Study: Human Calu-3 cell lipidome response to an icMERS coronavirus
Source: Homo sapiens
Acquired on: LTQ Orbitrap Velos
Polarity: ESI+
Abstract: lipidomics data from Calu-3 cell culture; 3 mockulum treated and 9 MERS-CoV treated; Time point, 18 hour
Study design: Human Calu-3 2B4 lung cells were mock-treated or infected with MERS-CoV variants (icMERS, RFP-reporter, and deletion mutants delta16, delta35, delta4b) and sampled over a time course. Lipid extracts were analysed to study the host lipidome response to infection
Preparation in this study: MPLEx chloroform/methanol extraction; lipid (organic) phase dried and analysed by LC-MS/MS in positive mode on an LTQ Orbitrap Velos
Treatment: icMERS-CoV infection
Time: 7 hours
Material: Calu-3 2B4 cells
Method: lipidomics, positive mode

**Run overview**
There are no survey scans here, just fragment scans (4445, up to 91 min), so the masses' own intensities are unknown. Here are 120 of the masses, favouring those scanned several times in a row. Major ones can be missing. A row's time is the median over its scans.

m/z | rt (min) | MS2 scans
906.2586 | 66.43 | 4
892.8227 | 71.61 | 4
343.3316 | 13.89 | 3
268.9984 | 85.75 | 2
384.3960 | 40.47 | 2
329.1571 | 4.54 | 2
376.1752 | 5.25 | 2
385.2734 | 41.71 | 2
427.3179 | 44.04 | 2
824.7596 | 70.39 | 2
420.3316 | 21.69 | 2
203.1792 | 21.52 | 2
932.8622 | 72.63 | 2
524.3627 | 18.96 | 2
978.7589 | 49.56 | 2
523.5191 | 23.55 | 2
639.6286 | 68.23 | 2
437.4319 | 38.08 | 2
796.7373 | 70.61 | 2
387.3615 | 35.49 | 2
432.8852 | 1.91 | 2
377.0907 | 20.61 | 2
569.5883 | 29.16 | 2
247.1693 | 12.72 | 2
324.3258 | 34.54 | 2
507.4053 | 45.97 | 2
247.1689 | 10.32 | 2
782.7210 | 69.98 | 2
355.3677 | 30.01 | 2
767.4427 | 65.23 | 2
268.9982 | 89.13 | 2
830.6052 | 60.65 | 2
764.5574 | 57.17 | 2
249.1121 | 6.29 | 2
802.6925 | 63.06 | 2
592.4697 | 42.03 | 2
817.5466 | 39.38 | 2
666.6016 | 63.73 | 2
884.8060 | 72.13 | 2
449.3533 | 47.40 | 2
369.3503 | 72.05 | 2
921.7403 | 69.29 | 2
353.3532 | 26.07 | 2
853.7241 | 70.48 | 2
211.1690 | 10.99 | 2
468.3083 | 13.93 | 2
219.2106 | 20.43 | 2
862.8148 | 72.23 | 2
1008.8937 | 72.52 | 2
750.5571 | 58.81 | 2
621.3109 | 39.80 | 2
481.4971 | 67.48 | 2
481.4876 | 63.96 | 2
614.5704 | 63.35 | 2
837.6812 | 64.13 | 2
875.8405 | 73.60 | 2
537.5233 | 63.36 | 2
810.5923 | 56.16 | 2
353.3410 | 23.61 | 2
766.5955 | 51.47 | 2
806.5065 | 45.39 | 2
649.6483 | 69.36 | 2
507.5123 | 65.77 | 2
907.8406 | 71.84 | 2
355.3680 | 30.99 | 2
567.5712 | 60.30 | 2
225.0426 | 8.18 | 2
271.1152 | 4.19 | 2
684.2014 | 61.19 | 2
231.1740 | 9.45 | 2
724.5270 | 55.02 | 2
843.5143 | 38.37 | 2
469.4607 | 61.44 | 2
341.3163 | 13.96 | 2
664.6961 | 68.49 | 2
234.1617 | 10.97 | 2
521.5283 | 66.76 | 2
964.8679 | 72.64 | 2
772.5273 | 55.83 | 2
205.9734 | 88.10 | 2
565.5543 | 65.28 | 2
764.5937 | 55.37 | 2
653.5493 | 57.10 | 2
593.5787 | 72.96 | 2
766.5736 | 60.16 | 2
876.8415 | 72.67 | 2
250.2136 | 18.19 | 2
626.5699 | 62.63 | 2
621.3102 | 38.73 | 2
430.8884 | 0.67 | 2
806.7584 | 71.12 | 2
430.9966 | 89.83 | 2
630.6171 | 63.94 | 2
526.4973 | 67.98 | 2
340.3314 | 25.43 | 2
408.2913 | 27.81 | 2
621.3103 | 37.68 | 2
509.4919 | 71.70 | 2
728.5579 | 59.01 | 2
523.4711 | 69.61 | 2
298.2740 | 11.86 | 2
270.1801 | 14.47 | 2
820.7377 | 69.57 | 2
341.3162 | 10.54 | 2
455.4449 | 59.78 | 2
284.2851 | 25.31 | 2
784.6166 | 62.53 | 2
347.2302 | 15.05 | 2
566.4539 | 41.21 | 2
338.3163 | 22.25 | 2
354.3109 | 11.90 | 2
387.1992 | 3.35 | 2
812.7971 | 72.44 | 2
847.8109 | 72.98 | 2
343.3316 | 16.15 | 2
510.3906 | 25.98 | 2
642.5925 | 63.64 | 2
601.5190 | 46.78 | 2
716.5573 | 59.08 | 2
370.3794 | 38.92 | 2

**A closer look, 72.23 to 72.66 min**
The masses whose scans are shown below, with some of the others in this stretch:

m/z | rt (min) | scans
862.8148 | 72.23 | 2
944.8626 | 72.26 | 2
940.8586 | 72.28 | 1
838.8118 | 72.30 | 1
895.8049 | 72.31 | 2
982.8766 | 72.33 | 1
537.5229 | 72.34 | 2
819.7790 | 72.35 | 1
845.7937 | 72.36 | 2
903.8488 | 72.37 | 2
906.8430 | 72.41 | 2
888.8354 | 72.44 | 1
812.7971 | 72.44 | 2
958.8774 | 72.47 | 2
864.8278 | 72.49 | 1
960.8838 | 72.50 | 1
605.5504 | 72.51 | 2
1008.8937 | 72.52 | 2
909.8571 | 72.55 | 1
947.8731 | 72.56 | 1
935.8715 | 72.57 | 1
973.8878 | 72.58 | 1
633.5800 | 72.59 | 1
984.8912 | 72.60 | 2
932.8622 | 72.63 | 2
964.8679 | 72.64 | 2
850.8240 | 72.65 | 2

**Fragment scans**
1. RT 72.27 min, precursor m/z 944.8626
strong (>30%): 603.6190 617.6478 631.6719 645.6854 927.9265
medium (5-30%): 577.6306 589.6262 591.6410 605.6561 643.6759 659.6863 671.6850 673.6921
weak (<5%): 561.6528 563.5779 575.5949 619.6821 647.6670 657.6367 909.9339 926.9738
Best ion formula, uncertain: C60H114NO6+.

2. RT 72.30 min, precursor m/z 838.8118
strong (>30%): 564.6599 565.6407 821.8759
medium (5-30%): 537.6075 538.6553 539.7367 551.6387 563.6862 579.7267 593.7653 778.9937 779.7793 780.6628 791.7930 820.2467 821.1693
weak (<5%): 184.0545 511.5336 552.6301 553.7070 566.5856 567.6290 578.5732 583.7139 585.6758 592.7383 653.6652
Best ion formula, uncertain: C53H106NO5+. What was isolated is the M+2 isotope of that ion.

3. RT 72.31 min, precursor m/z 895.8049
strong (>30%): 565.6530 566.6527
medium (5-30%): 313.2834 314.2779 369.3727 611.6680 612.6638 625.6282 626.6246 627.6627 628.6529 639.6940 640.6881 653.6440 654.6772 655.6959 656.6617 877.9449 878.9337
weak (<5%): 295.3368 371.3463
Ion formula C59H107O5+; adduct and structure open. This scan alone may not settle the call.

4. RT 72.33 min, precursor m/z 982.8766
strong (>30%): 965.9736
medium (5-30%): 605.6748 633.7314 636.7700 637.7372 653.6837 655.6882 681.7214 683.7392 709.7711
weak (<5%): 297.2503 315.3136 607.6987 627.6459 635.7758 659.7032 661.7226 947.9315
Best ion formula, uncertain: C63H116NO6+. Some main peaks are unassigned, so the spectrum may be mixed.

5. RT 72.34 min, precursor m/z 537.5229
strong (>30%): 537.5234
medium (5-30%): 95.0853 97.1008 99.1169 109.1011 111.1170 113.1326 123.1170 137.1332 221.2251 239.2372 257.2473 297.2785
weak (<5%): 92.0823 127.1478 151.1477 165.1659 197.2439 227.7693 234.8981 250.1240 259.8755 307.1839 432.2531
Tentative formulas, best first: C35H69O3+ 0.82. The first would be C35H68O3 as [M+H]+. If C35H69O3+: peaks explained: 297.2785 C19H37O2+, 257.2473 C16H33O2+, 239.2372 C16H31O+, 151.1477 C11H19+, 137.1332 C10H17+, 127.1478 C9H19+, 123.1170 C9H15+, 113.1326 C8H17+, 111.1170 C8H15+, 109.1011 C8H13+, 99.1169 C7H15+, 97.1008 C7H13+, 95.0853 C7H11+.

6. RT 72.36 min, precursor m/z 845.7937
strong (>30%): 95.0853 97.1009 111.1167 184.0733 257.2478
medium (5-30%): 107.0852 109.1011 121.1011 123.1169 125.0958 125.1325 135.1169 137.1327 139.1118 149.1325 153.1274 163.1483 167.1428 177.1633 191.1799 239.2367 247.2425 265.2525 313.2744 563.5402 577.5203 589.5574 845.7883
Low-mass fragments fit 163.1483 C12H19+, 153.1274 C10H17O+, 149.1325 C11H17+, 139.1118 C9H15O+, 137.1327 C10H17+, 135.1169 C10H15+, 125.1325 C9H17+, 123.1169 C9H15+, 121.1011 C9H13+, 111.1167 C8H15+, 109.1011 C8H13+, 107.0852 C8H11+, 97.1009 C7H13+, 95.0853 C7H11+.

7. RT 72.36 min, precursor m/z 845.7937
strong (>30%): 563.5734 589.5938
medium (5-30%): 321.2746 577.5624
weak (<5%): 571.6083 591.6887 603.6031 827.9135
Best ion formula, uncertain: C55H105O5+.
Fragment ions:
  563.5734: C38H75O2+
  589.5938: C40H77O2+

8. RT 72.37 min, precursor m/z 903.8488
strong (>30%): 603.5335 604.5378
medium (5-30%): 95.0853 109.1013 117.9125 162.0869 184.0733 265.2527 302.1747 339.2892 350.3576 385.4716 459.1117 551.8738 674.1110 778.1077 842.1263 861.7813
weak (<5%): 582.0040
Best ion formula, uncertain: C57H111N2O5+. This ion alone may not settle the call.

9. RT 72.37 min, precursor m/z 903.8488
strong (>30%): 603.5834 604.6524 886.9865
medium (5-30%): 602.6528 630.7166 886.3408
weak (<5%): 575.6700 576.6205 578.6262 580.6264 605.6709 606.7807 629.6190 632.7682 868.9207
Best ion formula, uncertain: C57H111N2O5+. This ion alone may not settle the call. Estimated probability 0.58.
Fragment ions:
  603.5834: C39H75N2O2+
  629.6190: C38H81N2O4+

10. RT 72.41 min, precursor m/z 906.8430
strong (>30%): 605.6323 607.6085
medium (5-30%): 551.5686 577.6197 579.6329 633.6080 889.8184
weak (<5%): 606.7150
Best ion formula, uncertain: C57H112NO6+. This scan alone may not settle the call.

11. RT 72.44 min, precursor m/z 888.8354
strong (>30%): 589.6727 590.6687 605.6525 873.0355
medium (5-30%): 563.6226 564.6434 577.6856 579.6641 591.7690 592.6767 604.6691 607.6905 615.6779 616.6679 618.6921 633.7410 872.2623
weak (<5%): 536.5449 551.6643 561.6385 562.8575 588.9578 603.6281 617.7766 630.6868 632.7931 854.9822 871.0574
Best ion formula, uncertain: C57H110NO5+. This scan alone may not settle the call.

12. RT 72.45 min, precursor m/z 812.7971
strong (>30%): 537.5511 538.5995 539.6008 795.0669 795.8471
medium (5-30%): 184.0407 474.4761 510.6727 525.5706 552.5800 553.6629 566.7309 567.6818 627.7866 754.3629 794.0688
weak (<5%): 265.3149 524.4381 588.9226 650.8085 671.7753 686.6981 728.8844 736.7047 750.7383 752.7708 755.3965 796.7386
Best ion formula, uncertain: C51H104NO5+. What was isolated is the M+2 isotope of that ion.

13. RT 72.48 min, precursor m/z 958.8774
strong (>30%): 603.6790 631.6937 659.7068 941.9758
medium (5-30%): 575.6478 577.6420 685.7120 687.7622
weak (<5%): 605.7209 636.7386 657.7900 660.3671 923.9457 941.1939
Best ion formula, uncertain: C61H116NO6+. This scan alone may not settle the call. Estimated probability 0.81.
Fragment ions:
  575.6478: C41H83+
  603.6790: C43H87+
  659.7068: C46H91O+

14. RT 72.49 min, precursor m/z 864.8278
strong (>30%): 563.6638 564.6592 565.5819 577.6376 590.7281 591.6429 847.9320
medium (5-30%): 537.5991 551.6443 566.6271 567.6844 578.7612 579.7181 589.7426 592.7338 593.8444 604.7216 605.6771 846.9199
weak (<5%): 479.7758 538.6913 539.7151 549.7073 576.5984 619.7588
Best ion formula, uncertain: C55H108NO5+. What was isolated is the M+2 isotope of that ion.

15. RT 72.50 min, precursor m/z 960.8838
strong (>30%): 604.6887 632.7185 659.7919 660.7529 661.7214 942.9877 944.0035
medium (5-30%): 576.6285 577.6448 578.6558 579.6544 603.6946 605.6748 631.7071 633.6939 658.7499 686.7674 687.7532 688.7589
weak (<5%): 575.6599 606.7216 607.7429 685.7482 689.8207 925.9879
Best ion formula, uncertain: C61H116NO6+.

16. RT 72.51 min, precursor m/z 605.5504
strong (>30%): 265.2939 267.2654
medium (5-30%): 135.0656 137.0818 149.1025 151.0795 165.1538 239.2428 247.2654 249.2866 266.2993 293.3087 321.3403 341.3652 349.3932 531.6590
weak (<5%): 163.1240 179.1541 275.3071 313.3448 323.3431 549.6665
Ion formula C39H73O4+; adduct and structure open. This scan alone may not settle the call.

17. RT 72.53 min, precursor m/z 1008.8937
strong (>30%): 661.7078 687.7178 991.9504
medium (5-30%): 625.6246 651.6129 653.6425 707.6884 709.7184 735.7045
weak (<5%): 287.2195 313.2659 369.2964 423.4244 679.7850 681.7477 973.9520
Best ion formula, uncertain: C65H118NO6+. This scan alone may not settle the call.

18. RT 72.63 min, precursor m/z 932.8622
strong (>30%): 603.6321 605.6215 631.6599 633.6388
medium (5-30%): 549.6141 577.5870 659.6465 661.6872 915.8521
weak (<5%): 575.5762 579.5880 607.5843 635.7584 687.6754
Best ion formula, uncertain: C59H114NO6+. Estimated probability 0.81.
Fragment ions:
  605.6215: C41H81O2+
  661.6872: C45H89O2+

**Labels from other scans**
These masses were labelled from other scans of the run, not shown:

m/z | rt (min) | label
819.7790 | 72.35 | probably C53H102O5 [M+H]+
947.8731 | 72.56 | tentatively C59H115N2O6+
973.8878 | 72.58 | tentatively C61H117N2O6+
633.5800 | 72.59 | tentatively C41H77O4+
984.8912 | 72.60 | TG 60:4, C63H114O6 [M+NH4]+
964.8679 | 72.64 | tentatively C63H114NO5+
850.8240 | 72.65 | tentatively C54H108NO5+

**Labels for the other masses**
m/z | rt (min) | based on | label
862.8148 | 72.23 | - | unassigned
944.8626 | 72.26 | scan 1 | tentatively C60H114NO6+
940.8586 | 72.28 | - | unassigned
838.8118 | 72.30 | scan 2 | perhaps an isotope peak of C53H106NO5+
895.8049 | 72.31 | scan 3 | probably C59H107O5+
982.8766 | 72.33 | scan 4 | tentatively C63H116NO6+ (the spectrum may be mixed)
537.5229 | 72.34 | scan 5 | unassigned
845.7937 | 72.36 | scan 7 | tentatively C55H105O5+
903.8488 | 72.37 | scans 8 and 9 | tentatively C57H111N2O5+
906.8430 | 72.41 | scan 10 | tentatively C57H112NO6+
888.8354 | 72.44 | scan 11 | tentatively C57H110NO5+
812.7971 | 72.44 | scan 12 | perhaps an isotope peak of C51H104NO5+
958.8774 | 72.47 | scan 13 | tentatively C61H116NO6+
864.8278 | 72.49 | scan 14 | perhaps an isotope peak of C55H108NO5+
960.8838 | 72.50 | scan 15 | perhaps an isotope peak of C61H116NO6+
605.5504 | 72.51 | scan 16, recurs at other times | probably C39H73O4+ (perhaps background, or a peak's tail)
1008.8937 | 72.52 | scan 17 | tentatively C65H118NO6+
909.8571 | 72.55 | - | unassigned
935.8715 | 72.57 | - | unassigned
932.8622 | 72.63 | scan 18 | tentatively C59H114NO6+